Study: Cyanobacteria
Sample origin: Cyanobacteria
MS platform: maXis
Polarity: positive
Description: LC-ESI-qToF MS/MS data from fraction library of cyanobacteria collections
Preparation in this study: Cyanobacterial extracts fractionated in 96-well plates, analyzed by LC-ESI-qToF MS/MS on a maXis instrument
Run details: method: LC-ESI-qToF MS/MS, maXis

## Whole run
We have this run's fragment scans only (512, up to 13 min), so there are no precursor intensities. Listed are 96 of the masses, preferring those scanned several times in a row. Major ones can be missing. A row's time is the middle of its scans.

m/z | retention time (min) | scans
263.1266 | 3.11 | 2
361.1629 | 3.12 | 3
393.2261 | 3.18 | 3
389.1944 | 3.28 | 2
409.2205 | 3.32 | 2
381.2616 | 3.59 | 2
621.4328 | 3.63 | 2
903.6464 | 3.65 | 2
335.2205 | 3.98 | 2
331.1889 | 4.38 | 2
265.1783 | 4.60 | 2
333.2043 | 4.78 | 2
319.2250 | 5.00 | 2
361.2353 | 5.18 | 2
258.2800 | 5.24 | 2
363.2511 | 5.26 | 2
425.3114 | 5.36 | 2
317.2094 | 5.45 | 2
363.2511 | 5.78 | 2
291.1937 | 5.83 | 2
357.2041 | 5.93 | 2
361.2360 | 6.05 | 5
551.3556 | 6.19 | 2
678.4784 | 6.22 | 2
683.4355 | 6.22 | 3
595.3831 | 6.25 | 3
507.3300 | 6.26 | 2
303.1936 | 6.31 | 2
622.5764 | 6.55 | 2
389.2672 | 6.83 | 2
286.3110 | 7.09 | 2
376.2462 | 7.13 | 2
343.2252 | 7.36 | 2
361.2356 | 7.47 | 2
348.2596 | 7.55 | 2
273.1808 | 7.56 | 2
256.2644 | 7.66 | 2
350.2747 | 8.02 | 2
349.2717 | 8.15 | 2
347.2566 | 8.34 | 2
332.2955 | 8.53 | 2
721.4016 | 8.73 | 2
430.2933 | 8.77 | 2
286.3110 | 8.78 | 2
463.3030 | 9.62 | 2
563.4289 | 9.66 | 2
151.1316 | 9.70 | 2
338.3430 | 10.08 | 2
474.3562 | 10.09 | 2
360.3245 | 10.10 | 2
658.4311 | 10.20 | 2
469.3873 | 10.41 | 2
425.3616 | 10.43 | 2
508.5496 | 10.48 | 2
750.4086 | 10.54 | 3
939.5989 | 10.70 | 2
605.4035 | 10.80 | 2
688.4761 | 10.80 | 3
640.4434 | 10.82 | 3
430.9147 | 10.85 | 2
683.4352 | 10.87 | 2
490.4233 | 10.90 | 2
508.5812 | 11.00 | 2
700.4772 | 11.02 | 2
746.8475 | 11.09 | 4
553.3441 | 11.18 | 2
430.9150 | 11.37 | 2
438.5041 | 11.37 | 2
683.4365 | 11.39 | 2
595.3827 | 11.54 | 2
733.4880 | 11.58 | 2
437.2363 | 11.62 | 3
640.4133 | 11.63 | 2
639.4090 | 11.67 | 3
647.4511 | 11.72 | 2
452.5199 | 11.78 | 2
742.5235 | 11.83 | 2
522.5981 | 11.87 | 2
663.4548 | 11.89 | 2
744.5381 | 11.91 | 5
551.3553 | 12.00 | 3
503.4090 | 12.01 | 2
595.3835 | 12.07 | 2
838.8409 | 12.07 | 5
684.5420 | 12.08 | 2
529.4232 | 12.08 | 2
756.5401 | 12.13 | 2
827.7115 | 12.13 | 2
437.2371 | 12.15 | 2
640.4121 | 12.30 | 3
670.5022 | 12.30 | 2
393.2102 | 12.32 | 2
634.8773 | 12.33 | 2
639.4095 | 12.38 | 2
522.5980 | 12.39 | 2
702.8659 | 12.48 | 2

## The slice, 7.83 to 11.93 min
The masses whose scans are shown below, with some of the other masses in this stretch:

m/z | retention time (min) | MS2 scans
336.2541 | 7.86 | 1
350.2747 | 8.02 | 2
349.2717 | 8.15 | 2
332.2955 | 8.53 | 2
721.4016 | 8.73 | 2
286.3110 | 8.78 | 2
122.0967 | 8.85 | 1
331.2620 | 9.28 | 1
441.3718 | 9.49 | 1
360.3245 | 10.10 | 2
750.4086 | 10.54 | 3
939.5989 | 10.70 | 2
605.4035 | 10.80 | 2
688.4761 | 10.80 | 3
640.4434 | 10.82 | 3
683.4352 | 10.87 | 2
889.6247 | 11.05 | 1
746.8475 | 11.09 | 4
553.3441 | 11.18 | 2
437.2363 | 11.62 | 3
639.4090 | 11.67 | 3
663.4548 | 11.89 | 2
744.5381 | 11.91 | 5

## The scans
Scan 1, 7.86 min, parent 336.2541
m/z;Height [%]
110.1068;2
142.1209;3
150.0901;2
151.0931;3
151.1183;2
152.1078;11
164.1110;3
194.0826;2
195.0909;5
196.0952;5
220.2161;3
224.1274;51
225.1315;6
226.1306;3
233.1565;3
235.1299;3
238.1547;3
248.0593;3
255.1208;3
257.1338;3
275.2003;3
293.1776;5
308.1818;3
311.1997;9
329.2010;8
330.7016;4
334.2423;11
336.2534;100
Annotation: Composition C20H34NO3+; not identified further.
Fragment ions:
336.2534: C20H34NO3+ precursor
275.2003: C18H27O2+ (loss of C2H7NO)
224.1274: C12H18NO3+ (loss of C8H16)
196.0952: C10H14NO3+ (loss of C10H20)
194.0826: C10H12NO3+ (loss of C10H22)
152.1078: C9H14NO+ (loss of C11H20O2)
150.0901: C9H12NO+ (loss of C11H22O2)
142.1209: C8H16NO+ (loss of C12H18O2)

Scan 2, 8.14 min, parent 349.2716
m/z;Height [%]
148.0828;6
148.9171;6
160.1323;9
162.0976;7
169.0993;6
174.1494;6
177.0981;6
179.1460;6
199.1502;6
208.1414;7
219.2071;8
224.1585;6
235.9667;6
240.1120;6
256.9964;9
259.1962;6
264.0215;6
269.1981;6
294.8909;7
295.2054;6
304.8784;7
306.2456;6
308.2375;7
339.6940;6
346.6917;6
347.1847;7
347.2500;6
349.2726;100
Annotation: Best ion formula, uncertain: C22H37O3+. A better scan would help confirm this.

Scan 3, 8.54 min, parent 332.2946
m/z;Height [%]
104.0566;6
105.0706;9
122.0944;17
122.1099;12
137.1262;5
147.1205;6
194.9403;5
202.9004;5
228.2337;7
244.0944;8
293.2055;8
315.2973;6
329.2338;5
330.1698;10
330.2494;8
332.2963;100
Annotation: Best ion formula, uncertain: C22H38NO+. A better scan would help confirm this.

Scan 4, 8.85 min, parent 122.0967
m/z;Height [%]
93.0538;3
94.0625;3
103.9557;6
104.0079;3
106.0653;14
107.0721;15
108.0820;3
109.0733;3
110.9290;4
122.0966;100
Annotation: Likely formula C8H11N ([M+H]+, ion C8H12N+).
Candidates for C8H11N [M+H]+, with the chance of each:
5-Ethyl-2-methylpyridine, CCc1ccc(C)nc1, p=0.32
N,N-Dimethylaniline, CN(C)c1ccccc1, p=0.08
N,3-dimethylaniline, CNc1cccc(C)c1, p=0.04
2-Ethyl-5-methylpyridine, CCc1ccc(C)cn1, p=0.03
none of these, p=0.53
Fragment ions:
122.0966: C8H12N+ precursor
108.0820: C7H10N+ (loss of CH2)
106.0653: C7H8N+ (loss of CH4)

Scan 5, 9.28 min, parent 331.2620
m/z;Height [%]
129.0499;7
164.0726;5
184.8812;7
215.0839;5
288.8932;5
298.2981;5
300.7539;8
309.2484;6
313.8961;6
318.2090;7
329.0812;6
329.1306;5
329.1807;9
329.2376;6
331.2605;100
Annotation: Composition C22H35O2+; not identified further. A better scan would help confirm this.

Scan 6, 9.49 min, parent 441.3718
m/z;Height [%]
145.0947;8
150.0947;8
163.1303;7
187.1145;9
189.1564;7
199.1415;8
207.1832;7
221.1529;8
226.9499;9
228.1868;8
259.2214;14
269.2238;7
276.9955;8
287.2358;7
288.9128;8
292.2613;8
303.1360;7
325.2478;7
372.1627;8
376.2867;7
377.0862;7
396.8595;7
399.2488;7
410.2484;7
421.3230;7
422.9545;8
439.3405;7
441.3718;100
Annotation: Best ion formula, uncertain: C30H49O2+. A better scan would help confirm this.

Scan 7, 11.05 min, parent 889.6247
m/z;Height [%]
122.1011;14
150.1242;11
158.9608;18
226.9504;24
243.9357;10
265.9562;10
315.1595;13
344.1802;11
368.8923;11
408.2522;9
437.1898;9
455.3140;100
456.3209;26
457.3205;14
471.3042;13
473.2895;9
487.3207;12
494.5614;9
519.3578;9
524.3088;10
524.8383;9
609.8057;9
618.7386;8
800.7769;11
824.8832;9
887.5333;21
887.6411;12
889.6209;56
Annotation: Best ion formula, uncertain: C46H90NaO14+. This ion alone may not settle the call.

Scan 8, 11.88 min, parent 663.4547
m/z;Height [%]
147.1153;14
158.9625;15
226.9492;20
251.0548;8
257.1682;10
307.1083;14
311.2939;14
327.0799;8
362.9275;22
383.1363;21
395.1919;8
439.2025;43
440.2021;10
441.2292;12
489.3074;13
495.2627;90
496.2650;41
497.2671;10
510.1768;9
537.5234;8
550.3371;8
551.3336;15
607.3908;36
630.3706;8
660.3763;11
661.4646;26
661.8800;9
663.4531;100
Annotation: Composition C42H64O4P+; not identified further.
Candidates for C42H63O4P [M+H]+, with the chance of each:
Tris(2,4-di-tert-butylphenyl)phosphate, CC(C)(C)c1ccc(OP(=O)(Oc2ccc(C(C)(C)C)cc2C(C)(C)C)Oc2ccc(C(C)(C)C)cc2C(C)(C)C)c(C(C)(C)C)c1, p=0.20
tris(2,5-ditert-butylphenyl) phosphate, CC(C)(C)c1ccc(C(C)(C)C)c(OP(=O)(Oc2cc(C(C)(C)C)ccc2C(C)(C)C)Oc2cc(C(C)(C)C)ccc2C(C)(C)C)c1, p=0.03
none of these, p=0.77
Fragment ions:
663.4531: C42H64O4P+ precursor
607.3908: C38H56O4P+ (loss of C4H8)
551.3336: C34H48O4P+ (loss of C8H16)
495.2627: C30H40O4P+ (loss of C12H24)
489.3074: C29H46O4P+ (loss of C13H18)
439.2025: C26H32O4P+
383.1363: C22H24O4P+
147.1153: C11H15+

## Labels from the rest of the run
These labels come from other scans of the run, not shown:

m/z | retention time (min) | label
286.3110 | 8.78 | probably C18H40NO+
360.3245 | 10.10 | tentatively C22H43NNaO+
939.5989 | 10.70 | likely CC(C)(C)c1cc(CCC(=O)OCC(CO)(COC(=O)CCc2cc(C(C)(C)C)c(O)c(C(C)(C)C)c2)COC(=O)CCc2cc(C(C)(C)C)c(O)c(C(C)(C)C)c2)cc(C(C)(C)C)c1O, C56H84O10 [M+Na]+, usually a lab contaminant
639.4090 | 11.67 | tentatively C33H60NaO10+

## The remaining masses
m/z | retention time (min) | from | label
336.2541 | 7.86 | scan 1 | C20H34NO3+
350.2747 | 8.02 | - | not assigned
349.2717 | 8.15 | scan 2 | tentatively C22H37O3+
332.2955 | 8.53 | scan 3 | tentatively C22H38NO+
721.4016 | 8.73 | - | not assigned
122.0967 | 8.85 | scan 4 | probably C8H11N [M+H]+
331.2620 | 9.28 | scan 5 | probably C22H35O2+
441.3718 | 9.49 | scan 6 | tentatively C30H49O2+
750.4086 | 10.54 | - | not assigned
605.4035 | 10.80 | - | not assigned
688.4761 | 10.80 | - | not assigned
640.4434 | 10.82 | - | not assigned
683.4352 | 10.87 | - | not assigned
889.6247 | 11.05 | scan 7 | tentatively C46H90NaO14+
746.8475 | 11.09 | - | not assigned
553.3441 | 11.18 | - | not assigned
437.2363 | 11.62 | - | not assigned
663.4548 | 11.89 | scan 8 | C42H64O4P+
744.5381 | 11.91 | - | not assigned